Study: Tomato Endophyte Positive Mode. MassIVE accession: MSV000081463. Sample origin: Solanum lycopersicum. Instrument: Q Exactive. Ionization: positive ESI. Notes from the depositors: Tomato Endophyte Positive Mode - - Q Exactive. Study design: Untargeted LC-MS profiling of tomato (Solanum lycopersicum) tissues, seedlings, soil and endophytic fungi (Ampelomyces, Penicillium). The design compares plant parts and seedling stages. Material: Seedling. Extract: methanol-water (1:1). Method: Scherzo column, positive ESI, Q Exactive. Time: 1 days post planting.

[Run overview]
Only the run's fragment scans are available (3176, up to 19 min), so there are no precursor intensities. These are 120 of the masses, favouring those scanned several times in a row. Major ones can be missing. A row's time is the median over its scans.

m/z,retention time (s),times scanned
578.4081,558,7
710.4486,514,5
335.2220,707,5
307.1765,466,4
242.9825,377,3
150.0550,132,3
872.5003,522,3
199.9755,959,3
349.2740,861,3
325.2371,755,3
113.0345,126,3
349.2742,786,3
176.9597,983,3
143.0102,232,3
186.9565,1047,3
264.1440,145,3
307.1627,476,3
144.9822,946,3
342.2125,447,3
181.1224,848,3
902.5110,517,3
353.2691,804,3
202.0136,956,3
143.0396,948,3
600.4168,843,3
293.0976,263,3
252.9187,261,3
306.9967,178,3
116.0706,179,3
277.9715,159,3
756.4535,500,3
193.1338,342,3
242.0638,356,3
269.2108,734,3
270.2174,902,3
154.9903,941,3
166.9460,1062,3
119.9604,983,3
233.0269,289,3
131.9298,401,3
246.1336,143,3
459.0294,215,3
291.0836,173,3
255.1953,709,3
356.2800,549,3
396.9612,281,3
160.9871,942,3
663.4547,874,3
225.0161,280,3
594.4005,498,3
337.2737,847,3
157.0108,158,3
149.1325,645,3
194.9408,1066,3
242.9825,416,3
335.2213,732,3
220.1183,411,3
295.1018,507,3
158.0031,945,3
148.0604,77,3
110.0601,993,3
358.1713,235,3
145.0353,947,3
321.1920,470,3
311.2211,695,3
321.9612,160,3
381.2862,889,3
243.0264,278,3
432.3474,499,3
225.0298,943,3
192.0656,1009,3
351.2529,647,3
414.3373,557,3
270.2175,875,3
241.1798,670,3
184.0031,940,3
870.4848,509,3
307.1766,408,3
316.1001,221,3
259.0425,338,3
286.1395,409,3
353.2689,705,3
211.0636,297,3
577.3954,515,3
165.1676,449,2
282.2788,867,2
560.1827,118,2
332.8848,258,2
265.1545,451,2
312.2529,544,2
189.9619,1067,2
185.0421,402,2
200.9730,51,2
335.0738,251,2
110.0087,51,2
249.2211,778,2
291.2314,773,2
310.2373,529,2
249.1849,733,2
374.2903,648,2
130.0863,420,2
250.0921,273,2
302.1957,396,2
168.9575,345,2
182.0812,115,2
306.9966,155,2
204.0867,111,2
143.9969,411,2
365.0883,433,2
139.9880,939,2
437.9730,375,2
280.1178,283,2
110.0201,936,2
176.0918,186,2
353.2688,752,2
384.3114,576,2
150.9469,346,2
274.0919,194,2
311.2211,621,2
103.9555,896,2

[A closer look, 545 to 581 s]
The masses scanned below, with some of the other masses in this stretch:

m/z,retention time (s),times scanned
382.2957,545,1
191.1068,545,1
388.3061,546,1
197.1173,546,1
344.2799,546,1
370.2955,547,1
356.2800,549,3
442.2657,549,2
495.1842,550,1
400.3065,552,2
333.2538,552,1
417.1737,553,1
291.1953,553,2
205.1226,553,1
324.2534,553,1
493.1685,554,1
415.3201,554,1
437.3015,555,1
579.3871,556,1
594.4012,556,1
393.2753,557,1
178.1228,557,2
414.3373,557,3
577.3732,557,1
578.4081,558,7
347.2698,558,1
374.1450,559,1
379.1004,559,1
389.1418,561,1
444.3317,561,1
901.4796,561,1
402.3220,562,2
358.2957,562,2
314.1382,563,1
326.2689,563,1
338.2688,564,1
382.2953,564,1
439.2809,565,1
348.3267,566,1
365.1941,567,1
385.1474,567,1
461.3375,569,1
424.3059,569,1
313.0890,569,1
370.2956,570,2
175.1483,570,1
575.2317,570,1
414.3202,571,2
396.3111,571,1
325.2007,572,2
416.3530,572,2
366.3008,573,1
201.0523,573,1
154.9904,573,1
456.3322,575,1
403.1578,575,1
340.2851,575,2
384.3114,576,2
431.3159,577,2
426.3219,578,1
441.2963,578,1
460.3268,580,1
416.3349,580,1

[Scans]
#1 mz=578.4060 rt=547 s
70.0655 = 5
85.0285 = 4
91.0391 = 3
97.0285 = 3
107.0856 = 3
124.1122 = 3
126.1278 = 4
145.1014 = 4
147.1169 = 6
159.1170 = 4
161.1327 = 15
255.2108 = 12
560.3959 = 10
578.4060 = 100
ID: The ion is C33H56NO7+. Class: Steroids and steroid derivatives.
Assigned peaks:
  70.0655 C4H8N+
  85.0285 C4H5O2+
  91.0391 C3H7O3+
  97.0285 C5H5O2+
  107.0856 C8H11+
  124.1122 C8H14N+
  126.1278 C8H16N+
  145.1014 C11H13+
  147.1169 C11H15+
  159.1170 C12H15+
  161.1327 C12H17+
  255.2108 C19H27+
  560.3959 C33H54NO6+ (loss of H2O)
  578.4060 precursor

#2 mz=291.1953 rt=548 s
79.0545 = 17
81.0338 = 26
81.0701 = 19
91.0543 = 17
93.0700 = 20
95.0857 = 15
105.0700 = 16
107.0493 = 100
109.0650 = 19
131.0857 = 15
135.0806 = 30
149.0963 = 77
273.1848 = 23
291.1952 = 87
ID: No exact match. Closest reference: FA 18:3;O ([M+H-H2O]+ 277.2162), shifted by +13.9793 (+O -H2). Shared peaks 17, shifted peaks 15. Ion formula C18H27O3+. Suggests CH2 oxidized to a carbonyl. Treat the relationship as a lead only.
Assigned peaks:
  79.0545 C6H7+
  81.0338 C5H5O+
  81.0701 C6H9+
  91.0543 C7H7+
  93.0700 C7H9+ (loss of C11H18O3)
  95.0857 C7H11+ (loss of C11H16O3)
  105.0700 C8H9+ (loss of C10H18O3)
  107.0493 C7H7O+ (loss of C11H20O2)
  109.0650 C7H9O+ (loss of C11H18O2)
  131.0857 C10H11+ (loss of C8H16O3)
  135.0806 C9H11O+ (loss of C9H16O2)
  149.0963 C10H13O+ (loss of C8H14O2)
  273.1848 C18H25O2+ (loss of H2O)
  291.1952 precursor

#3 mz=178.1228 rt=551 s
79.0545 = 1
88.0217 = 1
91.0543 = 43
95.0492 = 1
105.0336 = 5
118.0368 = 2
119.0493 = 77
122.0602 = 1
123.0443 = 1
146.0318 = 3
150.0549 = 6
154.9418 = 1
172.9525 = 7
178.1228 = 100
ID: The ion is C11H16NO+.
Chance of each structure for C11H16NO [M]+:
  [(E)-2-(4-hydroxyphenyl)ethenyl]-trimethylazanium, C[N+](C)(C)C=Cc1ccc(O)cc1, p=0.12
  trimethyl(phenacyl)azanium, C[N+](C)(C)CC(=O)c1ccccc1, p=0.10
  trimethyl-(4-methylbenzoyl)azanium, Cc1ccc(C(=O)[N+](C)(C)C)cc1, p=0.06
  (2-formylphenyl)methyl-trimethylazanium, C[N+](C)(C)Cc1ccccc1C=O, p=0.05
  other, p=0.67
Assigned peaks:
  91.0543 C7H7+ (loss of C4H9NO)
  105.0336 C7H5O+ (loss of C4H11N)
  119.0493 C8H7O+ (loss of C3H9N)
  178.1228 precursor

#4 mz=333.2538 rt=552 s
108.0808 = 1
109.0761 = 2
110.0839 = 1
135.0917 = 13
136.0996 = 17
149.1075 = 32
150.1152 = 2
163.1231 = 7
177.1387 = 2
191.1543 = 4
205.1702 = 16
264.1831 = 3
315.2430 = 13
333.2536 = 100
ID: The ion is C20H33N2O2+.
Assigned peaks:
  108.0808 C7H10N+
  109.0761 C6H9N2+
  135.0917 C8H11N2+ (loss of C12H22O2)
  136.0996 C8H12N2+•
  149.1075 C9H13N2+ (loss of C11H20O2)
  163.1231 C10H15N2+ (loss of C10H18O2)
  177.1387 C11H17N2+ (loss of C9H16O2)
  191.1543 C12H19N2+ (loss of C8H14O2)
  205.1702 C13H21N2+ (loss of C7H12O2)
  264.1831 C15H24N2O2+•
  315.2430 C20H31N2O+ (loss of H2O)
  333.2536 precursor

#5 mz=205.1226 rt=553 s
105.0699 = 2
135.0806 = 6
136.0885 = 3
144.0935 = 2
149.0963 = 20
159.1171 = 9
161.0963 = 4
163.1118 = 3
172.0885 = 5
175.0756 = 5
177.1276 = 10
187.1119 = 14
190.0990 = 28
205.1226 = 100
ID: The ion is C13H17O2+.
Assigned peaks:
  105.0699 C8H9+ (loss of C5H8O2)
  135.0806 C9H11O+ (loss of C4H6O)
  149.0963 C10H13O+ (loss of C3H4O)
  159.1171 C12H15+ (loss of CH2O2)
  161.0963 C11H13O+ (loss of C2H4O)
  163.1118 C11H15O+ (loss of C2H2O)
  172.0885 C12H12O+•
  175.0756 C11H11O2+ (loss of C2H6)
  177.1276 C12H17O+ (loss of CO)
  187.1119 C13H15O+ (loss of H2O)
  190.0990 C12H14O2+•
  205.1226 precursor

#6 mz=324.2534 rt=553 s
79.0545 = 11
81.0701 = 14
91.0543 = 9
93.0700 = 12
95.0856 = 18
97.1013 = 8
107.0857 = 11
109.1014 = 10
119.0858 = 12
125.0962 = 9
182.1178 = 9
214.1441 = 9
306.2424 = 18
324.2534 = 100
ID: The ion is C19H34NO3+.
Assigned peaks:
  79.0545 C6H7+
  81.0701 C6H9+
  91.0543 C7H7+
  93.0700 C7H9+
  95.0856 C7H11+
  97.1013 C7H13+
  107.0857 C8H11+
  109.1014 C8H13+
  119.0858 C9H11+
  125.0962 C8H13O+ (loss of C11H21NO2)
  182.1178 C10H16NO2+ (loss of C9H18O)
  214.1441 C11H20NO3+ (loss of C8H14)
  306.2424 C19H32NO2+ (loss of H2O)
  324.2534 precursor

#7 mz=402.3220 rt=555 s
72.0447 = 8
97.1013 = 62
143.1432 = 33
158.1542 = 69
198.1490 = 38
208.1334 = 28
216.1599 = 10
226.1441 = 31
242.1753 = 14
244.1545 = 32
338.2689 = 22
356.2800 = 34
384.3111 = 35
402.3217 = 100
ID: Ion formula probably C22H44NO5+.
Assigned peaks:
  72.0447 C3H6NO+
  97.1013 C7H13+
  143.1432 C9H19O+
  158.1542 C9H20NO+
  198.1490 C11H20NO2+
  208.1334 C12H18NO2+
  216.1599 C11H22NO3+ (loss of C11H22O2)
  242.1753 C13H24NO3+ (loss of C9H20O2)
  244.1545 C12H22NO4+ (loss of C10H22O)
  338.2689 C20H36NO3+
  356.2800 C20H38NO4+ (loss of C2H6O)
  384.3111 C22H42NO4+ (loss of H2O)
  402.3217 precursor

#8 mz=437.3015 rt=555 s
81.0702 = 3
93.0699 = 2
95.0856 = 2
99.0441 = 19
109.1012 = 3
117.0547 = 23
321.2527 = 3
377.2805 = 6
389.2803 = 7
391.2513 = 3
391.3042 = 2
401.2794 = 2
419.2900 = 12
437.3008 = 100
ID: C27H42NaO3+; most likely C27H42O3 as [M+Na]+. No structure assigned. This ion alone may not settle the call.
Assigned peaks:
  81.0702 C6H9+
  93.0699 C7H9+
  95.0856 C7H11+
  99.0441 C5H7O2+
  109.1012 C8H13+
  117.0547 C5H9O3+
  377.2805 C25H38NaO+ (loss of C2H4O2)
  389.2803 C26H38NaO+ (loss of CH4O2)
  437.3008 precursor

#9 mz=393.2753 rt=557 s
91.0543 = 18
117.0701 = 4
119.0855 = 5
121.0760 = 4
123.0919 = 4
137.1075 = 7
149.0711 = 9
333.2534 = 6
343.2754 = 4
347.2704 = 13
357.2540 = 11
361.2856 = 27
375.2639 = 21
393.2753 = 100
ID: Ion formula probably C22H37N2O4+.
Assigned peaks:
  91.0543 C7H7+
  117.0701 C9H9+
  119.0855 C9H11+
  121.0760 C7H9N2+
  123.0919 C7H11N2+
  137.1075 C8H13N2+
  149.0711 C8H9N2O+
  333.2534 C20H33N2O2+ (loss of C2H4O2)
  347.2704 C21H35N2O2+ (loss of CH2O2)
  357.2540 C22H33N2O2+ (loss of 2 H2O)
  375.2639 C22H35N2O3+ (loss of H2O)
  393.2753 precursor

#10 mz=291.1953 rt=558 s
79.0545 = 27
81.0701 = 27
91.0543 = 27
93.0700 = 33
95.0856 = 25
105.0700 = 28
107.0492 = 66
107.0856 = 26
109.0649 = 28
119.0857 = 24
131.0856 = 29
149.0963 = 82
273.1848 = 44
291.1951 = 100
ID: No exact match. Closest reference: FA 18:4+1O, CCC=CCC1C(=O)C=CC1CCCCCCCC(=O)O ([M+H-H2O]+ 275.2006), shifted by +15.9949 (+O). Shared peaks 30, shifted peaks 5. That gives C18H27O3+. Probably an extra oxygen (hydroxylated or oxidized form); the site is not known. Treat the relationship as a lead only.
Assigned peaks:
  79.0545 C6H7+
  81.0701 C6H9+
  91.0543 C7H7+
  93.0700 C7H9+ (loss of C11H18O3)
  95.0856 C7H11+ (loss of C11H16O3)
  105.0700 C8H9+ (loss of C10H18O3)
  107.0492 C7H7O+ (loss of C11H20O2)
  107.0856 C8H11+ (loss of C10H16O3)
  109.0649 C7H9O+ (loss of C11H18O2)
  119.0857 C9H11+ (loss of C9H16O3)
  131.0856 C10H11+ (loss of C8H16O3)
  149.0963 C10H13O+ (loss of C8H14O2)
  273.1848 C18H25O2+ (loss of H2O)
  291.1951 precursor

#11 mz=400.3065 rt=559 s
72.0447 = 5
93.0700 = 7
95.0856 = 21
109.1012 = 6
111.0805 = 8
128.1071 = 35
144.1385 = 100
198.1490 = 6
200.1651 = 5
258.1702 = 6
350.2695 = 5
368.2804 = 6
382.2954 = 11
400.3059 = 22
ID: C22H42NO5+; most likely C22H41NO5 as [M+H]+. No structure assigned.
Assigned peaks:
  72.0447 C3H6NO+
  93.0700 C7H9+
  95.0856 C7H11+
  109.1012 C8H13+
  111.0805 C7H11O+
  128.1071 C7H14NO+
  144.1385 C8H18NO+
  198.1490 C11H20NO2+
  200.1651 C11H22NO2+
  258.1702 C13H24NO4+ (loss of C9H18O)
  350.2695 C21H36NO3+
  368.2804 C21H38NO4+ (loss of CH4O)
  382.2954 C22H40NO4+ (loss of H2O)
  400.3059 precursor

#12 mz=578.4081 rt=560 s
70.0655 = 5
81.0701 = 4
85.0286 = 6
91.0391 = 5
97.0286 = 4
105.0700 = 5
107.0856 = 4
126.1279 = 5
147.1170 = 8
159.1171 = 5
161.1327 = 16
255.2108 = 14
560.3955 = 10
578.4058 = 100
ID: C33H56NO7+; most likely C33H55NO7 as [M+H]+. No structure assigned. Class: Steroids and steroid derivatives.
Chance of each structure for C33H55NO7 [M+H]+:
  CC1CCC2(NC1)OC1CC3C4CCC5CC(OC6OC(CO)C(O)C(O)C6O)CCC5(C)C4CCC3(C)C1C2C, p=0.46
  other, p=0.54
Assigned peaks:
  70.0655 C4H8N+
  81.0701 C6H9+
  85.0286 C4H5O2+
  91.0391 C3H7O3+
  97.0286 C5H5O2+
  105.0700 C8H9+
  107.0856 C8H11+
  126.1279 C8H16N+
  147.1170 C11H15+
  159.1171 C12H15+
  161.1327 C12H17+
  255.2108 C19H27+
  560.3955 C33H54NO6+ (loss of H2O)
  578.4058 precursor

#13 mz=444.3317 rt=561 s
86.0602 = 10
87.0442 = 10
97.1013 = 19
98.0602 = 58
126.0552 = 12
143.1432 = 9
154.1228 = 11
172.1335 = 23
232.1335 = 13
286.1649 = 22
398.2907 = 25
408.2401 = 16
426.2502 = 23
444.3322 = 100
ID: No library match. Ranked ion formulas (unconfirmed): C24H46NO6+ 0.33. Precursor loses C2H6O to 398.2907. Low-mass fragments fit 172.1335 C9H18NO2+, 154.1228 C9H16NO+, 143.1432 C9H19O+, 126.0552 C6H8NO2+, 98.0602 C5H8NO+, 97.1013 C7H13+, 87.0442 C4H7O2+, 86.0602 C4H8NO+.

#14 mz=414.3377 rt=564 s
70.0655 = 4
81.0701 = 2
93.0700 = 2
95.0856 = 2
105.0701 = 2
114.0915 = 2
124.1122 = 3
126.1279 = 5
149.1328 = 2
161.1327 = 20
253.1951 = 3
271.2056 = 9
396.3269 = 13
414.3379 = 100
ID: The ion is C27H44NO2+. Class: Steroids and steroid derivatives.
Assigned peaks:
  70.0655 C4H8N+
  81.0701 C6H9+
  93.0700 C7H9+
  95.0856 C7H11+
  105.0701 C8H9+
  114.0915 C6H12NO+
  124.1122 C8H14N+
  126.1279 C8H16N+
  149.1328 C11H17+
  161.1327 C12H17+
  253.1951 C19H25+ (loss of C8H19NO2)
  271.2056 C19H27O+ (loss of C8H17NO)
  396.3269 C27H42NO+ (loss of H2O)
  414.3379 precursor

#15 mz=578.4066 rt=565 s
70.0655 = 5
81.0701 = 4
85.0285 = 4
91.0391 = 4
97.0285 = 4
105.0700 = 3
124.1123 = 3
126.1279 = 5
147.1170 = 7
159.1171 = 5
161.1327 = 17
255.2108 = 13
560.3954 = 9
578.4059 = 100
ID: The ion is C33H56NO7+. Class: Steroids and steroid derivatives.
Assigned peaks:
  70.0655 C4H8N+
  81.0701 C6H9+
  85.0285 C4H5O2+
  91.0391 C3H7O3+
  97.0285 C5H5O2+
  105.0700 C8H9+
  124.1123 C8H14N+
  126.1279 C8H16N+
  147.1170 C11H15+
  159.1171 C12H15+
  161.1327 C12H17+
  255.2108 C19H27+
  560.3954 C33H54NO6+ (loss of H2O)
  578.4059 precursor

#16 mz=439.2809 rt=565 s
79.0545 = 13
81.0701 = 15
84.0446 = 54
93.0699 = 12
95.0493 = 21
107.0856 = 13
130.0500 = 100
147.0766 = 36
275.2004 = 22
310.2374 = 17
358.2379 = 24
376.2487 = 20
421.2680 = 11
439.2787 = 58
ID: C23H39N2O6+; most likely C23H38N2O6 as [M+H]+. No structure assigned. Class: Carboxylic acids and derivatives.
Assigned peaks:
  79.0545 C6H7+
  81.0701 C6H9+
  84.0446 C4H6NO+
  93.0699 C7H9+
  95.0493 C6H7O+
  107.0856 C8H11+
  130.0500 C5H8NO3+
  147.0766 C5H11N2O3+
  275.2004 C18H27O2+ (loss of C5H12N2O4)
  310.2374 C18H32NO3+ (loss of C5H7NO3)
  358.2379 C22H32NO3+
  376.2487 C22H34NO4+ (loss of CH5NO2)
  421.2680 C23H37N2O5+ (loss of H2O)
  439.2787 precursor

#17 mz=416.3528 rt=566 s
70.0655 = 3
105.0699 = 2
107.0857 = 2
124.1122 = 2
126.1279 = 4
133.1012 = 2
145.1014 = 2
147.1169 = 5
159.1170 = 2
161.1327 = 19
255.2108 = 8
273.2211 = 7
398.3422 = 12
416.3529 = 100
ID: C27H45NO2, seen as [M+H]+. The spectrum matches Tomatidine, C1(C)C2C(CC3C4CCC5CC(O)CCC5(C)C4CCC32C)OC12CCC(C)CN2 (MSI level 2). Compound class: Lipids and lipid-like molecules / Steroids and steroid derivatives.
Assigned peaks:
  70.0655 C4H8N+
  105.0699 C8H9+
  107.0857 C8H11+
  124.1122 C8H14N+
  126.1279 C8H16N+
  133.1012 C10H13+
  145.1014 C11H13+
  147.1169 C11H15+
  159.1170 C12H15+
  161.1327 C12H17+
  255.2108 C19H27+ (loss of C8H19NO2)
  273.2211 C19H29O+ (loss of C8H17NO)
  398.3422 C27H44NO+ (loss of H2O)
  416.3529 precursor

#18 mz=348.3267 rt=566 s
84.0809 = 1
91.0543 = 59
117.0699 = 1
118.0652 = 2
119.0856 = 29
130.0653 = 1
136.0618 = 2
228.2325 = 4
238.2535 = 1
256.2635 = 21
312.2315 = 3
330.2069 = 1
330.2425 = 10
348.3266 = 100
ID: The ion is C23H42NO+. Class: Benzene and substituted derivatives.
Assigned peaks:
  91.0543 C7H7+
  119.0856 C9H11+
  228.2325 C14H30NO+ (loss of C9H12)
  256.2635 C16H34NO+ (loss of C7H8)
  348.3266 precursor

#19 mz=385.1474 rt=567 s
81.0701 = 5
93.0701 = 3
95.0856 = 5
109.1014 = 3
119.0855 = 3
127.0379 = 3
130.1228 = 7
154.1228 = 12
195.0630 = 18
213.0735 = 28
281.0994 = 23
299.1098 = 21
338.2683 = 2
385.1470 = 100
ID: C16H26NaO9+; most likely C16H26O9 as [M+Na]+. No structure assigned.
Chance of each structure for C16H26O9 [M+Na]+:
  CC(O)CC(=O)OC(C)CC(=O)OC(C)CC(=O)OC(C)CC(=O)O, p=0.46
  CCC(O)C(=O)OC(CC)C(=O)OC(CC)C(=O)OC(CC)C(=O)O, p=0.04
  other, p=0.50
Assigned peaks:
  81.0701 C6H9+
  93.0701 C7H9+
  95.0856 C7H11+
  109.1014 C8H13+
  119.0855 C9H11+
  195.0630 C8H12NaO4+ (loss of C8H14O5)
  213.0735 C8H14NaO5+ (loss of C8H12O4)
  281.0994 C12H18NaO6+ (loss of C4H8O3)
  299.1098 C12H20NaO7+ (loss of C4H6O2)
  385.1470 precursor

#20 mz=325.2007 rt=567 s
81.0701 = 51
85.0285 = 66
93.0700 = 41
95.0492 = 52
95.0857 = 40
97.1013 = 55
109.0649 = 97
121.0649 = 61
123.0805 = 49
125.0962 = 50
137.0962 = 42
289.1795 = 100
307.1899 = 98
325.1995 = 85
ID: The ion is C18H29O5+.
Assigned peaks:
  81.0701 C6H9+
  85.0285 C4H5O2+
  93.0700 C7H9+
  95.0492 C6H7O+
  95.0857 C7H11+
  97.1013 C7H13+
  109.0649 C7H9O+
  121.0649 C8H9O+
  123.0805 C8H11O+
  125.0962 C8H13O+
  137.0962 C9H13O+ (loss of C9H16O4)
  289.1795 C18H25O3+ (loss of 2 H2O)
  307.1899 C18H27O4+ (loss of H2O)
  325.1995 precursor

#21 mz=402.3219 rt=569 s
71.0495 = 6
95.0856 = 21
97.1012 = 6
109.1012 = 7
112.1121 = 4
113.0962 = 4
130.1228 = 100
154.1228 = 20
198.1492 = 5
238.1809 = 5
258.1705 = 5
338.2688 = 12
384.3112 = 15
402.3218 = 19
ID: C22H44NO5+; most likely C22H43NO5 as [M+H]+. No structure assigned.
Assigned peaks:
  71.0495 C4H7O+
  95.0856 C7H11+
  97.1012 C7H13+
  109.1012 C8H13+
  112.1121 C7H14N+
  113.0962 C7H13O+
  130.1228 C7H16NO+
  154.1228 C9H16NO+
  198.1492 C11H20NO2+
  258.1705 C13H24NO4+ (loss of C9H20O)
  338.2688 C20H36NO3+
  384.3112 C22H42NO4+ (loss of H2O)
  402.3218 precursor

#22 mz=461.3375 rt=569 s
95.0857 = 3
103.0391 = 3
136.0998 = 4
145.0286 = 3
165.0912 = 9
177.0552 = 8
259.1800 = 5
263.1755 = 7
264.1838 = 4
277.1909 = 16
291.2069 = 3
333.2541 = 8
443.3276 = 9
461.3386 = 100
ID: Ion formula probably C27H45N2O4+.
Assigned peaks:
  95.0857 C7H11+
  103.0391 C4H7O3+
  136.0998 C8H12N2+•
  145.0286 C9H5O2+
  165.0912 C10H13O2+
  177.0552 C10H9O3+
  259.1800 C16H23N2O+
  263.1755 C15H23N2O2+ (loss of C12H22O2)
  264.1838 C15H24N2O2+•
  277.1909 C16H25N2O2+ (loss of C11H20O2)
  291.2069 C17H27N2O2+ (loss of C10H18O2)
  333.2541 C20H33N2O2+ (loss of C7H12O2)
  443.3276 C27H43N2O3+ (loss of H2O)
  461.3386 precursor

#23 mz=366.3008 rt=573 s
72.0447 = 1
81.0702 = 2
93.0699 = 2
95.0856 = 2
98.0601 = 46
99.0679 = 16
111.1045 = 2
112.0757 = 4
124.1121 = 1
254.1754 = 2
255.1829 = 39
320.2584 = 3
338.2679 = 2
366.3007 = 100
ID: Ion formula probably C22H40NO3+.
Assigned peaks:
  81.0702 C6H9+
  95.0856 C7H11+
  98.0601 C5H8NO+
  112.0757 C6H10NO+
  320.2584 C20H34NO2+ (loss of C2H6O)
  366.3007 precursor

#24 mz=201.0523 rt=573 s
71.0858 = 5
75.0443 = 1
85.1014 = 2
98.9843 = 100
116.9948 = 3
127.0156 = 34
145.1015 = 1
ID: C5H14O6P+; most likely C5H13O6P as [M+H]+. No structure assigned.
Chance of each structure for C5H13O6P [M+H]+:
  2,3-dihydroxypropyl ethyl hydrogen phosphate, CCOP(=O)(O)OCC(O)CO, p=0.39
  1,3-dihydroxypropan-2-yl ethyl hydrogen phosphate, CCOP(=O)(O)OC(CO)CO, p=0.19
  other, p=0.42
Assigned peaks:
  71.0858 C5H11+ (loss of H3O6P)
  98.9843 H4O4P+ (loss of C5H10O2)
  127.0156 C2H8O4P+ (loss of C3H6O2)

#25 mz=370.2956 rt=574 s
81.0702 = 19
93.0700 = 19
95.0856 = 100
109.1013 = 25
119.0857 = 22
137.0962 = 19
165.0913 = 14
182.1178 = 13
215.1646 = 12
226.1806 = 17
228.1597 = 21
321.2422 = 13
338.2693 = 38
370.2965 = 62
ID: The ion is C21H40NO4+.
Assigned peaks:
  81.0702 C6H9+
  93.0700 C7H9+
  95.0856 C7H11+
  109.1013 C8H13+
  119.0857 C9H11+
  137.0962 C9H13O+
  165.0913 C10H13O2+
  182.1178 C10H16NO2+ (loss of C11H24O2)
  215.1646 C12H23O3+ (loss of C9H17NO)
  226.1806 C13H24NO2+ (loss of C8H16O2)
  228.1597 C12H22NO3+ (loss of C9H18O)
  321.2422 C20H33O3+
  338.2693 C20H36NO3+ (loss of CH4O)
  370.2965 precursor

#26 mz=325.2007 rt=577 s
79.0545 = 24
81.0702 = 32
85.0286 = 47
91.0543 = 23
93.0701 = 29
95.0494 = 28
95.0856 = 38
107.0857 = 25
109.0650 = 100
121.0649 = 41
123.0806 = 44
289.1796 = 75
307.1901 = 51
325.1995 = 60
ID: The ion is C18H29O5+.
Assigned peaks:
  79.0545 C6H7+
  81.0702 C6H9+
  85.0286 C4H5O2+
  91.0543 C7H7+
  93.0701 C7H9+
  95.0494 C6H7O+
  95.0856 C7H11+
  107.0857 C8H11+
  109.0650 C7H9O+
  121.0649 C8H9O+
  123.0806 C8H11O+
  289.1796 C18H25O3+ (loss of 2 H2O)
  307.1901 C18H27O4+ (loss of H2O)
  325.1995 precursor

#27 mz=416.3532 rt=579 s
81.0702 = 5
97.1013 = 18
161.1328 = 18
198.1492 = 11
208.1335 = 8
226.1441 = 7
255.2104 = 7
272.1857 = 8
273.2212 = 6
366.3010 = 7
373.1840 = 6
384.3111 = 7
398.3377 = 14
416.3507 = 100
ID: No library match. No confident formula. Low-mass fragments fit 161.1328 C12H17+, 97.1013 C7H13+, 81.0702 C6H9+.

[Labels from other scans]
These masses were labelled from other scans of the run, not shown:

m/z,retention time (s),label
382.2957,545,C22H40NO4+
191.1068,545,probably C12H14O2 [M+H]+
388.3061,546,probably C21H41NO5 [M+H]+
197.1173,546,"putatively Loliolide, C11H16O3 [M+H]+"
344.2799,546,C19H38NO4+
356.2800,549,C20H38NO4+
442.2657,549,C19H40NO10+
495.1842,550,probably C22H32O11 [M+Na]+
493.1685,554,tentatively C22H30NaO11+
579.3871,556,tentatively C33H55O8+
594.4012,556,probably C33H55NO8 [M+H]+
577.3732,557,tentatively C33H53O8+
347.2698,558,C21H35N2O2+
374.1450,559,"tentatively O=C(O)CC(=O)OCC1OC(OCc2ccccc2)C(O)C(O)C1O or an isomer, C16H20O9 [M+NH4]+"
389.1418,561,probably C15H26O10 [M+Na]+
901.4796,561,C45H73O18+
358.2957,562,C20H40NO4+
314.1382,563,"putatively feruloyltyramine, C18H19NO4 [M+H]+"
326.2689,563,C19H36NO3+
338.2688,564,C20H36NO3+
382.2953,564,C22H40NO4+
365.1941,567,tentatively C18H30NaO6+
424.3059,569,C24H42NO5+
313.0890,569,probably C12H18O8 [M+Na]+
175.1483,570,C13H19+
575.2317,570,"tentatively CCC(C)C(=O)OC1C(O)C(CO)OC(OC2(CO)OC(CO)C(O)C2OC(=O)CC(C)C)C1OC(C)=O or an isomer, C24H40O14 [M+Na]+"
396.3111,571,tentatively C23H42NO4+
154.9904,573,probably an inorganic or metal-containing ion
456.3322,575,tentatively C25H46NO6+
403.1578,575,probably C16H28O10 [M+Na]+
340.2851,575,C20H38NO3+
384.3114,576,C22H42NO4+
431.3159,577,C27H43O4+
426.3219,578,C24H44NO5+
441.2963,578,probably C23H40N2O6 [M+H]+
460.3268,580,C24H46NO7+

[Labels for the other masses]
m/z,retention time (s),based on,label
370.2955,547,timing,probably [M+H-H2O]+ of the molecule that gives 388.3061 (C21H41NO5)
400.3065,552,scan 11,probably C22H41NO5 [M+H]+
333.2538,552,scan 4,C20H33N2O2+
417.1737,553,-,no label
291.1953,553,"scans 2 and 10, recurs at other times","C18H27O3+ (perhaps background, or a peak's tail)"
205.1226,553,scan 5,C13H17O2+
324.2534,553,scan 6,C19H34NO3+
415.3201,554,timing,probably [M+H]+ of the molecule that gives 437.3015 (C27H42O3)
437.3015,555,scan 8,probably C27H42O3 [M+Na]+
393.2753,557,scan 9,tentatively C22H37N2O4+
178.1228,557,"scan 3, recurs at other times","C11H16NO+ (perhaps background, or a peak's tail)"
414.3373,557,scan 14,C27H44NO2+
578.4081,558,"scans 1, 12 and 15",probably C33H55NO7 [M+H]+
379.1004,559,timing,probably [M+Na]+ of the molecule that gives 374.1450 (tentatively O=C(O)CC(=O)OCC1OC(OCc2ccccc2)C(O)C(O)C1O or an isomer)
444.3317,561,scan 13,no label
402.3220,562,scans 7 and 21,probably C22H43NO5 [M+H]+
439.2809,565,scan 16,probably C23H38N2O6 [M+H]+
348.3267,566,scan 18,C23H42NO+
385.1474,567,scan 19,probably C16H26O9 [M+Na]+
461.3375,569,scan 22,tentatively C27H45N2O4+
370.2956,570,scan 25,C21H40NO4+
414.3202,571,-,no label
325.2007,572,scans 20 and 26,C18H29O5+
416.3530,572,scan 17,"putatively Tomatidine, C27H45NO2 [M+H]+"
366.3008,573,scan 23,tentatively C22H40NO3+
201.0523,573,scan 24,probably C5H13O6P [M+H]+
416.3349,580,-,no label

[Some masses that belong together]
- At 546 s, 2 masses probably come from one molecule, C21H41NO5: 388.3061 [M+H]+ and 370.2955 [M+H-H2O]+.
- At 555 s, 2 masses probably come from one molecule, C27H42O3: 437.3015 [M+Na]+ and 415.3201 [M+H]+.
- At 559 s, 2 masses probably come from one molecule, tentatively O=C(O)CC(=O)OCC1OC(OCc2ccccc2)C(O)C(O)C1O or an isomer (C16H20O9): 374.1450 [M+NH4]+ and 379.1004 [M+Na]+.